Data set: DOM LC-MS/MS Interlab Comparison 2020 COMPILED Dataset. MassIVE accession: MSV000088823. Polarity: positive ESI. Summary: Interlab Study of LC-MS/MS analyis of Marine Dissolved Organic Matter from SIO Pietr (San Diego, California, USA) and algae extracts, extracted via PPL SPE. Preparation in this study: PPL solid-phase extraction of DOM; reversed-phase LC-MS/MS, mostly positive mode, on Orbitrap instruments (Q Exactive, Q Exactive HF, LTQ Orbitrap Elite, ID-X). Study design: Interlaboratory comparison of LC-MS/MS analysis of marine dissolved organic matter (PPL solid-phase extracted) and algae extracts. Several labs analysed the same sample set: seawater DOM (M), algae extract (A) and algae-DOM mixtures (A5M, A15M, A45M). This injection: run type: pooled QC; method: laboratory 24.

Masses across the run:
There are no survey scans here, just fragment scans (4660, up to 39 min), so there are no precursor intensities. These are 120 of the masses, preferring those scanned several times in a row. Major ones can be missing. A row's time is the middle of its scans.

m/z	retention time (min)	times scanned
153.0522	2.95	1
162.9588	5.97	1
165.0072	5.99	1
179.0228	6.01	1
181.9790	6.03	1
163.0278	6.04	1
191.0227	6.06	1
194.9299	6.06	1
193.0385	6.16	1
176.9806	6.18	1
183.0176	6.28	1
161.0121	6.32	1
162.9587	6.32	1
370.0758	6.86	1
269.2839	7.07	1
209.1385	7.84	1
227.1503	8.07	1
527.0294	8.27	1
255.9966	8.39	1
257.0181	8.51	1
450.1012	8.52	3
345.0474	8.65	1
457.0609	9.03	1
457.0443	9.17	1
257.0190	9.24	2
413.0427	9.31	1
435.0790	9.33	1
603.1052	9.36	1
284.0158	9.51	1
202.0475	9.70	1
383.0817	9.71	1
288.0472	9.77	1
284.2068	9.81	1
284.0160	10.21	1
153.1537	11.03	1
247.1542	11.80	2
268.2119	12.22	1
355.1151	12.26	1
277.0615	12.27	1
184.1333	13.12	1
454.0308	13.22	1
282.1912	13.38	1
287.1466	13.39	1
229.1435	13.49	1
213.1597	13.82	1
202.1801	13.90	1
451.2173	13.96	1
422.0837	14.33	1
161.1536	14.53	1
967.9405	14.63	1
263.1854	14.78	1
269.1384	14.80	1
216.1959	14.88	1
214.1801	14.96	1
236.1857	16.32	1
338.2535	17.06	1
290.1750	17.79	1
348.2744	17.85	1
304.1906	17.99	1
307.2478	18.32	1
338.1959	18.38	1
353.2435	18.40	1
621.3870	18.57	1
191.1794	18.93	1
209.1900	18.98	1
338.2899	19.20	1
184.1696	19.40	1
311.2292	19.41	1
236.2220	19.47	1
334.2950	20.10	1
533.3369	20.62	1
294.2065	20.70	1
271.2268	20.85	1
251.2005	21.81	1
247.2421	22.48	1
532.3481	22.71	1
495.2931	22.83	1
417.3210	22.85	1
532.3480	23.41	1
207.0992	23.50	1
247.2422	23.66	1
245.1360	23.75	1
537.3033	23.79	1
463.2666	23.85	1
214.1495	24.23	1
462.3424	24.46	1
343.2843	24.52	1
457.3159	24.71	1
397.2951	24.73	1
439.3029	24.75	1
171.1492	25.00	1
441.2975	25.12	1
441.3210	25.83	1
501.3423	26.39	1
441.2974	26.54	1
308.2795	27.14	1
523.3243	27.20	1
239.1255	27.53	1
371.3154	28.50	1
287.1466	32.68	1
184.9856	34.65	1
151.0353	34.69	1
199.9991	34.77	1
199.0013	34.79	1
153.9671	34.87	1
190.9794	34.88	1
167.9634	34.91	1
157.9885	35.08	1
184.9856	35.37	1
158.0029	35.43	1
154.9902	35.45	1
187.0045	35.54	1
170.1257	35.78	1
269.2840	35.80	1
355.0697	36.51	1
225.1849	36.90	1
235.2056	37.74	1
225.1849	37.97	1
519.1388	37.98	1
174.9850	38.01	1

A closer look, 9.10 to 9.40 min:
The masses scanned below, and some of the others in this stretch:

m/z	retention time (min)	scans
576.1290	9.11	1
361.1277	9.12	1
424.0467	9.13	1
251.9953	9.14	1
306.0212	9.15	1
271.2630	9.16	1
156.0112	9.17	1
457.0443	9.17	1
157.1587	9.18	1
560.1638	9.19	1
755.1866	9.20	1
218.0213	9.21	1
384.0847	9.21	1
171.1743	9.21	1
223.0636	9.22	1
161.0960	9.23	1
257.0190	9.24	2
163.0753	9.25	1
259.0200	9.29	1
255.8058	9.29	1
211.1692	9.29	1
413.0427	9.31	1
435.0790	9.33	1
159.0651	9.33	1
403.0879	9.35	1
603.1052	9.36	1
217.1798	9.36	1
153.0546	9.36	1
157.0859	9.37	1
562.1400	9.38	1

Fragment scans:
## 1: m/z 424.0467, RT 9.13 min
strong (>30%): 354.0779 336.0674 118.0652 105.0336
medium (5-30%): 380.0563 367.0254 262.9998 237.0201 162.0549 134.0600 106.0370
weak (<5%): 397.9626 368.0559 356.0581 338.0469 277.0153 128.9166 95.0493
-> Low-mass fragments fit 118.0652 C8H8N+. Formula candidates: C12H14N3O14+ 0.25. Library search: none.

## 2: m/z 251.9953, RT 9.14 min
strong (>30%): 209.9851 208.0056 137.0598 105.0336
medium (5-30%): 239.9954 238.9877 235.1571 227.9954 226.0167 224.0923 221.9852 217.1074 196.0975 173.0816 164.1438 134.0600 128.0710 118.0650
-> Precursor loses CH2O to 221.9852, C2H2O to 209.9851, CO2 to 208.0056. No formula scored well. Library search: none.

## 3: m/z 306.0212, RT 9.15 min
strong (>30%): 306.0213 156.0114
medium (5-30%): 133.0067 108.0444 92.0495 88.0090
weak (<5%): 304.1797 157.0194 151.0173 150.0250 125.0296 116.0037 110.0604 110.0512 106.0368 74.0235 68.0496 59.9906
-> Formula candidates: C9H12N3O5S2+ 0.86. Top candidate: [M+H]+ of C9H11N3O5S2. Assuming C9H12N3O5S2+: peaks explained: 156.0114 C6H6NO2S+, 133.0067 C3H5N2O2S+, 108.0444 C6H6NO+, 92.0495 C6H6N+. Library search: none.

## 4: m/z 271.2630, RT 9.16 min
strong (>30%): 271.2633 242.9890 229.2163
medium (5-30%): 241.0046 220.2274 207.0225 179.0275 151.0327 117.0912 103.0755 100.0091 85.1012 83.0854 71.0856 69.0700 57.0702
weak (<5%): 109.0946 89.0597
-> Ion C17H35O2+, likely [M+H]+ of C17H34O2; structure open.

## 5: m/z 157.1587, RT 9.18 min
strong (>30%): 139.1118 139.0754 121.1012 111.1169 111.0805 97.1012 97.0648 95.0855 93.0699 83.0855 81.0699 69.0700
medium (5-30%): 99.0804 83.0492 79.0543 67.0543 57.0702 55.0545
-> Ion C10H21O+, likely [M+H]+ of C10H20O; structure open.

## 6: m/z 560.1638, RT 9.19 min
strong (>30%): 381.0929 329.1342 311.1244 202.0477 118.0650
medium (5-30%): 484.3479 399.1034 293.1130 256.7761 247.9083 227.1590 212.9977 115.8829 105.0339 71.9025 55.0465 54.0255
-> Low-mass fragments fit 118.0650 C8H8N+. Formula candidates: C27H27N3NaO9+ 0.30. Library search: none.

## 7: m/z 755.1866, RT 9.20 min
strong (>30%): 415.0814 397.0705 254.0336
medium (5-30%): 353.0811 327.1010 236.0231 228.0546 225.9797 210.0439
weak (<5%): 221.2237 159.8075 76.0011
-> Formula candidates: C38H37NaO13P+ 0.26. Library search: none.

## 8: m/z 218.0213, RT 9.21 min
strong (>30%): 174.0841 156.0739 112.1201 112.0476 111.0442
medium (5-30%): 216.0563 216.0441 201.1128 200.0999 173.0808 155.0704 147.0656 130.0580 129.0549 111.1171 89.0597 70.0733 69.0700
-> Low-mass fragments fit 129.0549 C6H9O3+, 111.0442 C6H7O2+, 69.0700 C5H9+. No formula scored well. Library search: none.

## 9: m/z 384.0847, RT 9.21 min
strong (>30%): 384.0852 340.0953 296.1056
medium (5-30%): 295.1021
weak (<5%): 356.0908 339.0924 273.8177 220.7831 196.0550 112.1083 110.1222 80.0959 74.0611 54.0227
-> Precursor loses CO2 to 340.0953. Formula candidates: C17H19ClNO7+ 0.10. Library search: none.

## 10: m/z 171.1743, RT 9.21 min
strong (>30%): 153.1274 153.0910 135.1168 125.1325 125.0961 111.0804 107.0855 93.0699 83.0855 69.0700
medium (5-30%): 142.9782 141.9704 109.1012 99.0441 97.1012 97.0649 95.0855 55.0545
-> Ion C11H23O+, likely [M+H]+ of C11H22O; structure open. Much of the strong signal is not assigned to this ion.

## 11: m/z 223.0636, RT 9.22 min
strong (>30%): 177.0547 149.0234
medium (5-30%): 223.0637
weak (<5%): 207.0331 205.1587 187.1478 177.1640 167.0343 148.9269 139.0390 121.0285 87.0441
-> Likely calcium adduct ion: CaC10H15O3+. Estimated probability 0.57.

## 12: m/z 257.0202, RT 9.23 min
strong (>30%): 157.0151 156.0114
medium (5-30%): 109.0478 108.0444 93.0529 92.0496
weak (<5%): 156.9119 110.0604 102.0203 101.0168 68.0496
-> No formula scored well. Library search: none.

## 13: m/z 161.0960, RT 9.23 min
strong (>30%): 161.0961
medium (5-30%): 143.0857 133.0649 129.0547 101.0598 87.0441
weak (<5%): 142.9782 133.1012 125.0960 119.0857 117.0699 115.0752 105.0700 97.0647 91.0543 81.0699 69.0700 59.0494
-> The ion is C11H13O+.

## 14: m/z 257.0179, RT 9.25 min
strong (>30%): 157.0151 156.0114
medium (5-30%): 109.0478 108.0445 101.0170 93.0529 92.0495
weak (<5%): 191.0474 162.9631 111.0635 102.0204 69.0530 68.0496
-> No formula scored well. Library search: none.

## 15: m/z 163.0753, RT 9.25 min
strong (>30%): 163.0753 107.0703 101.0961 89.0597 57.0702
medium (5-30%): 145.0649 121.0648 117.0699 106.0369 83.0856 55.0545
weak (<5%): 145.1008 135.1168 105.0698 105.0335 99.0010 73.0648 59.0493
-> The ion is C10H11O2+.

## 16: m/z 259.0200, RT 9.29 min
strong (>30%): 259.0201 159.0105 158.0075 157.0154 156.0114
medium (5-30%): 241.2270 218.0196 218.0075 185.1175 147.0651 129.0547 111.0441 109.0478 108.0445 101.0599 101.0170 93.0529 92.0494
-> Low-mass fragments fit 147.0651 C6H11O4+, 101.0599 C5H9O2+. No formula scored well. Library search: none.

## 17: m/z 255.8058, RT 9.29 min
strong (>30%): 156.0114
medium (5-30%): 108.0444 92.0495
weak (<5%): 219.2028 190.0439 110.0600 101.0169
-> No formula scored well. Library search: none.

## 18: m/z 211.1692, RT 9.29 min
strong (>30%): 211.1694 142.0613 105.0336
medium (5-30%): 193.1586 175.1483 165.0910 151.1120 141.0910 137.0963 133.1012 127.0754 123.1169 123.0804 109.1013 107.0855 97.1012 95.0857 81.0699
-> Ion C13H23O2+, likely [M+H]+ of C13H22O2; structure open. Estimated probability 0.86.
Peak assignments:
- 81.0699 C6H9+
- 95.0857 C7H11+
- 97.1012 C7H13+
- 107.0855 C8H11+
- 109.1013 C8H13+
- 123.0804 C8H11O+
- 123.1169 C9H15+
- 127.0754 C7H11O2+
- 133.1012 C10H13+
- 137.0963 C9H13O+
- 141.0910 C8H13O2+
- 151.1120 C10H15O+
- 175.1483 C13H19+
- 193.1586 C13H21O+
- 211.1694 C13H23O2+ precursor

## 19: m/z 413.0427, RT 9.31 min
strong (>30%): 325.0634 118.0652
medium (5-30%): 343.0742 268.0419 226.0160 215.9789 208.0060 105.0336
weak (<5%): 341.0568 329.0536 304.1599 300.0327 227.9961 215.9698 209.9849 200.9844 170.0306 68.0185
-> Likely iron adduct ion: FeC18H17N2O6+. Estimated probability 0.65.

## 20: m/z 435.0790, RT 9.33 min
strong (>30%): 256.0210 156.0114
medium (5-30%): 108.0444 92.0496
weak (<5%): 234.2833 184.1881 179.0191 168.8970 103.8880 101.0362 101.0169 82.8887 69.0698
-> Formula candidates: C18H19N4O5S2+ 0.70. Top candidate: [M+H]+ of C18H18N4O5S2. Assuming C18H19N4O5S2+: peaks explained: 156.0114 C6H6NO2S+, 108.0444 C6H6NO+, 92.0496 C6H6N+. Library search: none.

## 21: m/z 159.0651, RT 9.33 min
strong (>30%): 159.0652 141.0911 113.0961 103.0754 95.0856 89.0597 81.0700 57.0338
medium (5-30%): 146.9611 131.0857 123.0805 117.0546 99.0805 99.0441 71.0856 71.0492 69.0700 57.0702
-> Ion C7H11O4+, likely [M+H]+ of C7H10O4; structure open. Estimated probability 0.84.
Peak assignments:
- 57.0338 C3H5O+
- 57.0702 C4H9+
- 69.0700 C5H9+
- 71.0492 C4H7O+
- 71.0856 C5H11+
- 81.0700 C6H9+
- 89.0597 C4H9O2+
- 99.0441 C5H7O2+
- 103.0754 C5H11O2+
- 117.0546 C5H9O3+
- 159.0652 C7H11O4+ precursor

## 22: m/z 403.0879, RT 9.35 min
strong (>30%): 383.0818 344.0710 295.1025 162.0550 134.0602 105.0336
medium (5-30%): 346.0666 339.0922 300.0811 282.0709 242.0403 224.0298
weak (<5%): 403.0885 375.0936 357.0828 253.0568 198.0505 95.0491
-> Precursor loses HF to 383.0818. No formula scored well. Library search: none.

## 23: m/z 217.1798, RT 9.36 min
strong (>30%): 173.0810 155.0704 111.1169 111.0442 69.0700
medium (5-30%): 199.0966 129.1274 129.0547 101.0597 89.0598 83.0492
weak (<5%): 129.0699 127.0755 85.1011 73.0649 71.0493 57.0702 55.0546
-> Ion C12H25O3+, likely [M+H]+ of C12H24O3; structure open.

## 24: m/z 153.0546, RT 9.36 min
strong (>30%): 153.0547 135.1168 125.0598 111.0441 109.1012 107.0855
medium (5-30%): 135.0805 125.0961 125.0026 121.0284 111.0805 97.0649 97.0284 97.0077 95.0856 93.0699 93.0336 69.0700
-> Ion C8H9O3+, likely [M+H]+ of C8H8O3; structure open. Estimated probability 0.75.
Peak assignments:
- 69.0700 C5H9+
- 93.0336 C6H5O+
- 97.0284 C5H5O2+
- 97.0649 C6H9O+
- 111.0441 C6H7O2+
- 121.0284 C7H5O2+
- 125.0598 C7H9O2+
- 153.0547 C8H9O3+ precursor

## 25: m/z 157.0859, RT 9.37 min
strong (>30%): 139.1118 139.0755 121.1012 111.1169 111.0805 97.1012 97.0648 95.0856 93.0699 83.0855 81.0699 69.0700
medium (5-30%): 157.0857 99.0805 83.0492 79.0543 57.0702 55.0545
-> Ion C8H13O3+, likely [M+H]+ of C8H12O3; structure open. Estimated probability 0.76.
Peak assignments:
- 55.0545 C4H7+
- 57.0702 C4H9+
- 69.0700 C5H9+
- 79.0543 C6H7+
- 81.0699 C6H9+
- 83.0492 C5H7O+
- 83.0855 C6H11+
- 93.0699 C7H9+
- 95.0856 C7H11+
- 97.0648 C6H9O+
- 99.0805 C6H11O+
- 111.0805 C7H11O+
- 139.0755 C8H11O2+
- 157.0857 C8H13O3+ precursor

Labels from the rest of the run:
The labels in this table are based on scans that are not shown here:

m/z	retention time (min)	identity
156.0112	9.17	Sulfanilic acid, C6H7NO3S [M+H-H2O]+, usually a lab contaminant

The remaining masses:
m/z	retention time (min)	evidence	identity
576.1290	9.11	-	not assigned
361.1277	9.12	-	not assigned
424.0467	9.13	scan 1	not assigned
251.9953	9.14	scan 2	not assigned
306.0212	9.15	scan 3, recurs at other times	not assigned (perhaps background, or a peak's tail)
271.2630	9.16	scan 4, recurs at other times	probably C17H34O2 [M+H]+ (perhaps background, or a peak's tail)
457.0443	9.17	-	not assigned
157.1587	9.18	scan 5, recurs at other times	probably C10H20O [M+H]+ (perhaps background, or a peak's tail)
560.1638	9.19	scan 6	not assigned
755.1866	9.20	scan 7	not assigned
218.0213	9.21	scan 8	not assigned
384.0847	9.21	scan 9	not assigned
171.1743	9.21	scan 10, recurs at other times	probably C11H22O [M+H]+ (the spectrum may be mixed) (perhaps background, or a peak's tail)
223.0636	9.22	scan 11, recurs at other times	probably a calcium adduct ion (perhaps background, or a peak's tail)
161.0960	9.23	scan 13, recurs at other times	probably C11H13O+ (perhaps background, or a peak's tail)
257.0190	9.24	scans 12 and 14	not assigned
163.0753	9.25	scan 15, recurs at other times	probably C10H11O2+ (perhaps background, or a peak's tail)
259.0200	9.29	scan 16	not assigned
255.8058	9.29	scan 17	not assigned
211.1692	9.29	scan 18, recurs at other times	probably C13H22O2 [M+H]+ (perhaps background, or a peak's tail)
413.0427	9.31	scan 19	probably an iron adduct ion
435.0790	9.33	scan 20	not assigned
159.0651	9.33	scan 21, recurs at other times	probably C7H10O4 [M+H]+ (perhaps background, or a peak's tail)
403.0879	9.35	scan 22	not assigned
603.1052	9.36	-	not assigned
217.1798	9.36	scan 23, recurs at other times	probably C12H24O3 [M+H]+ (perhaps background, or a peak's tail)
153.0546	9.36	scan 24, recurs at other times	probably C8H8O3 [M+H]+ (perhaps background, or a peak's tail)
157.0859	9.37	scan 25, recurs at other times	probably C8H12O3 [M+H]+ (perhaps background, or a peak's tail)
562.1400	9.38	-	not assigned